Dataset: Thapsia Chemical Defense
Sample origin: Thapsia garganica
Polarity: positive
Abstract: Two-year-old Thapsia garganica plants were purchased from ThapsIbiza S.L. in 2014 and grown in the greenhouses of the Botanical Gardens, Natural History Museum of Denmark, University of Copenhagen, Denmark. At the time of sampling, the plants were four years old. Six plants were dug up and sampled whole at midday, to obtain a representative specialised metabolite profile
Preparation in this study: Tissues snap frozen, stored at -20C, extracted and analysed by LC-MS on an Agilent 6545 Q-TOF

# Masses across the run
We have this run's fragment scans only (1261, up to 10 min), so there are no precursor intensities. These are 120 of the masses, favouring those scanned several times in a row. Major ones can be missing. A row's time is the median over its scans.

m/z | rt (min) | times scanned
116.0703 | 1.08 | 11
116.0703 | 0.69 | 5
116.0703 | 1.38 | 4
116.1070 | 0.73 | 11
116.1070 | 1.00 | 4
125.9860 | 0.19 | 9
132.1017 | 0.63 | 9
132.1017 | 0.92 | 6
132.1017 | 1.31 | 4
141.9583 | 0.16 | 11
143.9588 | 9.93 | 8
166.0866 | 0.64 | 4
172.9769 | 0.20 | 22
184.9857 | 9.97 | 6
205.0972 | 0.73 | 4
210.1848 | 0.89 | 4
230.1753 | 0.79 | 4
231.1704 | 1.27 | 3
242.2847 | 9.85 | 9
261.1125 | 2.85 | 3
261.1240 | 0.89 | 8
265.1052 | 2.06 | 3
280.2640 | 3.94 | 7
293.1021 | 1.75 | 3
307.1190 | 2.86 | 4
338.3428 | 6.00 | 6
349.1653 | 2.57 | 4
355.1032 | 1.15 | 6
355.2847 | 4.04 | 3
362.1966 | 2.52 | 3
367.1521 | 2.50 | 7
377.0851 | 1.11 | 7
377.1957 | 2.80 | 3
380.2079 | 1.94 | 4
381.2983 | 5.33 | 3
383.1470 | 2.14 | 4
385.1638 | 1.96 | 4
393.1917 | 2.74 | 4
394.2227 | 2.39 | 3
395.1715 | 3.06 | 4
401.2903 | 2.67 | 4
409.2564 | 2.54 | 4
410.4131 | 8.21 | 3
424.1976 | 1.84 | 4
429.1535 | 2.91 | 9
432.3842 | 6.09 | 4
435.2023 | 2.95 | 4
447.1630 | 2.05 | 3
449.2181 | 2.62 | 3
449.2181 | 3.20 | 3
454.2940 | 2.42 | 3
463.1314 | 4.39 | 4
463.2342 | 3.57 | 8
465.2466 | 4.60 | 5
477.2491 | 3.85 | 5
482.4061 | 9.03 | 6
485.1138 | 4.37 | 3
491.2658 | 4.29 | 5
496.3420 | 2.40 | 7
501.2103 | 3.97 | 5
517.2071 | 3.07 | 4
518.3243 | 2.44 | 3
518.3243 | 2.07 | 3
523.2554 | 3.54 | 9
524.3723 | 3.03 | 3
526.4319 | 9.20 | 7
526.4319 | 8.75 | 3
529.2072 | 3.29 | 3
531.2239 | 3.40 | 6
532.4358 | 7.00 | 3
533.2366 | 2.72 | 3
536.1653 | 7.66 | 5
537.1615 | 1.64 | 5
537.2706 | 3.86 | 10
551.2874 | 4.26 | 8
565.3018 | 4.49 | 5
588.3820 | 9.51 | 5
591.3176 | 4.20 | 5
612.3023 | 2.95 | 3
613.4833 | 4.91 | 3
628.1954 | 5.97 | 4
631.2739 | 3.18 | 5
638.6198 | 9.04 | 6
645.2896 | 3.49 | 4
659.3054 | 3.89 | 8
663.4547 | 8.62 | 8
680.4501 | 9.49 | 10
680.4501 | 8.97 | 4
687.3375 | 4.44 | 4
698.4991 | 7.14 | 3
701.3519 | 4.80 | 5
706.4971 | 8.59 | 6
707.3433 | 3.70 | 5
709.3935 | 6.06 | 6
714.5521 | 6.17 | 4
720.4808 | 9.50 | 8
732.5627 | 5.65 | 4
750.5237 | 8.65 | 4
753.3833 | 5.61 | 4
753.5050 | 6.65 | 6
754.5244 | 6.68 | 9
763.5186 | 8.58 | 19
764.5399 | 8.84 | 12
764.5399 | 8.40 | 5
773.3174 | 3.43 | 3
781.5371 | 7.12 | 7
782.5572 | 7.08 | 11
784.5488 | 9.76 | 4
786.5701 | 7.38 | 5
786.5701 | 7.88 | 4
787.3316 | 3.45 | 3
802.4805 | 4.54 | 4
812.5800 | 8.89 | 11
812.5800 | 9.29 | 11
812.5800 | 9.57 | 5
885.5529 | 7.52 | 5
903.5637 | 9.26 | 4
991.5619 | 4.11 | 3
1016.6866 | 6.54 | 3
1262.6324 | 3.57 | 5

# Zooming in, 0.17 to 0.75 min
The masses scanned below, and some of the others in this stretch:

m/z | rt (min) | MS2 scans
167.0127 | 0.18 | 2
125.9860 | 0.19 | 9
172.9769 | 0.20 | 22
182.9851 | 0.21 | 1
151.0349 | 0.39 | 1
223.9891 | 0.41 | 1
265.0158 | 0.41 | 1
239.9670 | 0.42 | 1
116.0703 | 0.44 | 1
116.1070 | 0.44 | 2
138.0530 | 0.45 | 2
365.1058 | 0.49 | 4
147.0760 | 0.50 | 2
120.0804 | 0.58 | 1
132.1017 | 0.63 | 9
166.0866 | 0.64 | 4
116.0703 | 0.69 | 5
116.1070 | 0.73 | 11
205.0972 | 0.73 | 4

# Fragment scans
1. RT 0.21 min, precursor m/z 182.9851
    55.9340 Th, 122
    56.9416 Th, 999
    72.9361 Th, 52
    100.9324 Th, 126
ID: Reads as inorganic or metal-containing ion. Confidence 0.80.

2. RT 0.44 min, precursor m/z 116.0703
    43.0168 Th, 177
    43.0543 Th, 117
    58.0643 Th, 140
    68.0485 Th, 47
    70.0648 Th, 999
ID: Likely Proline, O=C(O)C1CCCN1 (C5H9NO2, [M+H]+). Confidence 0.82.
Candidates for C5H9NO2 [M+H]+, with the chance of each:
Proline, O=C(O)C1CCCN1 82%
other 18%
Fragment ions:
m/z 70.0648 C4H8N+ pyrrolinium (proline/pyrrolidine immonium)
m/z 68.0485 C4H6N+ (loss of CH4O2)
m/z 58.0643 C3H8N+ (loss of C2H2O2)
m/z 43.0543 C3H7+ (loss of C2H3NO2)
m/z 43.0168 C2H3O+ (loss of C3H7NO)

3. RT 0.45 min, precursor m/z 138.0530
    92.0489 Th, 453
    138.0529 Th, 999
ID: Elutes with scan 2, and the two masses fit one molecule, C5H9NO2, as [M+H]+ there and [M+Na]+ here. So this ion is probably C5H9NNaO2+.

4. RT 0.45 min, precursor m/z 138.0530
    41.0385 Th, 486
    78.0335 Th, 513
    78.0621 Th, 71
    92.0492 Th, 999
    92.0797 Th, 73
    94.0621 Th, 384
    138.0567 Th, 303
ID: Appears at about the same time as scan 2, and the two masses fit one molecule, C5H9NO2, as [M+H]+ there and [M+Na]+ here. The ion is then C5H9NNaO2+.
Fragment ions:
m/z 94.0621 C4H9NNa+ (loss of CO2)
m/z 78.0335 C5H4N+
m/z 41.0385 C3H5+ (loss of C2H4NNaO2)

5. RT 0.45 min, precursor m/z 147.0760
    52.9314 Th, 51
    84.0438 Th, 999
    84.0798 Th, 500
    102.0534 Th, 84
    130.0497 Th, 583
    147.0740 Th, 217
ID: [M+H]+ of C5H10N2O3; probably Glutamine, NC(=O)CCC(N)C(=O)O or a near isomer. Confidence 0.73.
Candidates for C5H10N2O3 [M+H]+, with the chance of each:
Glutamine, NC(=O)CCC(N)C(=O)O 44%
other 56%
Fragment ions:
m/z 130.0497 C5H8NO3+ (loss of NH3)
m/z 84.0438 C4H6NO+ (loss of CH5NO2)

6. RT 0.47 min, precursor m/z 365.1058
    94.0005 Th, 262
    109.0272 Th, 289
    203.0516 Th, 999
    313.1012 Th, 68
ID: Ion C12H22NaO11+, likely [M+Na]+ of C12H22O11; structure open. Confidence 0.70.
Fragment ions:
m/z 203.0516 C6H12NaO6+
m/z 109.0272 C6H5O2+

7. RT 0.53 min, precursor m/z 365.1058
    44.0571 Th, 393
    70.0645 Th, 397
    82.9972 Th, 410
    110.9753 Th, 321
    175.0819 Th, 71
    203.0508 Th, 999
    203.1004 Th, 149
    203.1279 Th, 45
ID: Neutral losses: C6H10O5 to 203.0508. Fragments with one fitting formula: 70.0645 C4H8N+. Possible markers: 70.0645 (proline immonium).

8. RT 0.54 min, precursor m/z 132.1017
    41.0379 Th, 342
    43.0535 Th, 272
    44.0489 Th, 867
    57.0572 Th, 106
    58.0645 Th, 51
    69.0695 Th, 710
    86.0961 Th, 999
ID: Tentatively Leucine, CC(C)CC(N)C(=O)O or a related isomer (C6H13NO2, [M+H]+). Confidence 0.64. Class: Carboxylic acids and derivatives.
Fragment ions:
m/z 86.0961 C5H12N+ (loss of CH2O2)
m/z 69.0695 C5H9+ (loss of CH5NO2)
m/z 58.0645 C3H8N+ (loss of C3H6O2)
m/z 44.0489 C2H6N+ (loss of C4H8O2)
m/z 43.0535 C3H7+ (loss of C3H7NO2)
m/z 41.0379 C3H5+ (loss of C3H9NO2)

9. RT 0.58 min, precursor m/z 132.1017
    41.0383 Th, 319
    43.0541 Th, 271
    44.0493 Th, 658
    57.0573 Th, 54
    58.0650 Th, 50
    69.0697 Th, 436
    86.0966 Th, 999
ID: Tentatively Leucine, CC(C)CC(N)C(=O)O or a related isomer (C6H13NO2, [M+H]+). Confidence 0.64.
Fragment ions:
m/z 86.0966 C5H12N+ (loss of CH2O2)
m/z 69.0697 C5H9+ (loss of CH5NO2)
m/z 58.0650 C3H8N+ (loss of C3H6O2)
m/z 44.0493 C2H6N+ (loss of C4H8O2)
m/z 43.0541 C3H7+ (loss of C3H7NO2)
m/z 41.0383 C3H5+ (loss of C3H9NO2)

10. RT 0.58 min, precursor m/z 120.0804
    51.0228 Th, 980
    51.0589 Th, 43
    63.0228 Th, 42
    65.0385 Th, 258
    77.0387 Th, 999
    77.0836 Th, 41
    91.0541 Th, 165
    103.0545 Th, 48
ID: Ion formula C8H10N+; adduct and structure open. Confidence 1.00. Class: Benzene and substituted derivatives.
Fragment ions:
m/z 103.0545 C8H7+ (loss of NH3)
m/z 91.0541 C7H7+ (loss of CH3N)
m/z 77.0387 C6H5+ (loss of C2H5N)
m/z 65.0385 C5H5+ (loss of C3H5N)
m/z 63.0228 C5H3+ (loss of C3H7N)
m/z 51.0228 C4H3+ (loss of C4H7N)

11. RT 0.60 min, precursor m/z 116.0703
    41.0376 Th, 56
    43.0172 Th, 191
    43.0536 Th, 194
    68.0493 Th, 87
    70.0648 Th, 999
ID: [M+H]+ of Proline (C5H9NO2); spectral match. O=C(O)C1CCCN1.
Fragment ions:
m/z 70.0648 C4H8N+ pyrrolinium (proline/pyrrolidine immonium)
m/z 68.0493 C4H6N+ (loss of CH4O2)
m/z 43.0536 C3H7+ (loss of C2H3NO2)
m/z 41.0376 C3H5+ (loss of C2H5NO2)

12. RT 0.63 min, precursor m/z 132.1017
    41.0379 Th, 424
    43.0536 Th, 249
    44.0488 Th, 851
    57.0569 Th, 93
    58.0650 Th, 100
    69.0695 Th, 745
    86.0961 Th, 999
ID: Tentatively Leucine, CC(C)CC(N)C(=O)O or a related isomer (C6H13NO2, [M+H]+). Confidence 0.63. Class: Carboxylic acids and derivatives.
Fragment ions:
m/z 86.0961 C5H12N+ (loss of CH2O2)
m/z 69.0695 C5H9+ (loss of CH5NO2)
m/z 58.0650 C3H8N+ (loss of C3H6O2)
m/z 44.0488 C2H6N+ (loss of C4H8O2)
m/z 43.0536 C3H7+ (loss of C3H7NO2)
m/z 41.0379 C3H5+ (loss of C3H9NO2)

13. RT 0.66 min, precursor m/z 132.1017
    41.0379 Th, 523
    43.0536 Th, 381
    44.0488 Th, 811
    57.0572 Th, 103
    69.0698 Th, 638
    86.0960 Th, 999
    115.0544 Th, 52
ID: Tentatively Leucine, CC(C)CC(N)C(=O)O or a related isomer (C6H13NO2, [M+H]+). Confidence 0.63.
Fragment ions:
m/z 86.0960 C5H12N+ (loss of CH2O2)
m/z 69.0698 C5H9+ (loss of CH5NO2)
m/z 44.0488 C2H6N+ (loss of C4H8O2)
m/z 43.0536 C3H7+ (loss of C3H7NO2)
m/z 41.0379 C3H5+ (loss of C3H9NO2)

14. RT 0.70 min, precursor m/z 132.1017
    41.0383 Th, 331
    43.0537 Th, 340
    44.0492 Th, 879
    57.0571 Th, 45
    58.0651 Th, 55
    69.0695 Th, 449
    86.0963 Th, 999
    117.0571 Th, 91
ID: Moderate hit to Leucine, CC(C)CC(N)C(=O)O; C6H13NO2 as [M+H]+. The formula is firmer than the structure. The isomer Isoleucine (CCC(C)C(N)C(=O)O) fits about as well.
Fragment ions:
m/z 86.0963 C5H12N+ (loss of CH2O2)
m/z 69.0695 C5H9+ (loss of CH5NO2)
m/z 44.0492 C2H6N+ (loss of C4H8O2)
m/z 43.0537 C3H7+ (loss of C3H7NO2)
m/z 41.0383 C3H5+ (loss of C3H9NO2)

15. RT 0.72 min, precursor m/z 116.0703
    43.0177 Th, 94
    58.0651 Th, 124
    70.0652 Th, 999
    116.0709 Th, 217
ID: Likely Proline, O=C(O)C1CCCN1 (C5H9NO2, [M+H]+). Confidence 0.82.
Candidates for C5H9NO2 [M+H]+, with the chance of each:
Proline, O=C(O)C1CCCN1 82%
other 18%
Fragment ions:
m/z 116.0709 precursor
m/z 70.0652 C4H8N+ pyrrolinium (proline/pyrrolidine immonium)
m/z 58.0651 C3H8N+ (loss of C2H2O2)
m/z 43.0177 C2H3O+ (loss of C3H7NO)

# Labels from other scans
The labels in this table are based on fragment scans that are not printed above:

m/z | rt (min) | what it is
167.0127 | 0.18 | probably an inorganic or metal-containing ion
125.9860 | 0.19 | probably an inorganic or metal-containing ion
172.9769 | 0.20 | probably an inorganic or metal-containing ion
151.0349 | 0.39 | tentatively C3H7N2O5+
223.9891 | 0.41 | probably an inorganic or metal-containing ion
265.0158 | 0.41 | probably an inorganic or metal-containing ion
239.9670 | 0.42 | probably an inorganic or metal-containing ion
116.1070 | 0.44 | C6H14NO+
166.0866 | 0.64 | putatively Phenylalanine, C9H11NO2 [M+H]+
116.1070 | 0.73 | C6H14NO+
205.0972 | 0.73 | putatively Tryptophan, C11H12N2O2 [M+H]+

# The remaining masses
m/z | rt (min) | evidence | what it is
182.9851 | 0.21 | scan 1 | probably an inorganic or metal-containing ion
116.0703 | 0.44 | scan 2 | likely Proline, C5H9NO2 [M+H]+
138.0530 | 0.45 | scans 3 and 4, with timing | probably [M+Na]+ of the molecule that gives 116.0703 (likely Proline)
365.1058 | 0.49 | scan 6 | probably C12H22O11 [M+Na]+
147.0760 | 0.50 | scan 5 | likely Glutamine or an isomer, C5H10N2O3 [M+H]+
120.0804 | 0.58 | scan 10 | C8H10N+
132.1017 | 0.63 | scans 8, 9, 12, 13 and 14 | tentatively Leucine or an isomer, C6H13NO2 [M+H]+
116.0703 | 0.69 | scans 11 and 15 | putatively Proline, C5H9NO2 [M+H]+

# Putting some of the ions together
- At 0.44 min, 2 masses probably come from one molecule, likely Proline (C5H9NO2): 116.0703 [M+H]+ and 138.0530 [M+Na]+.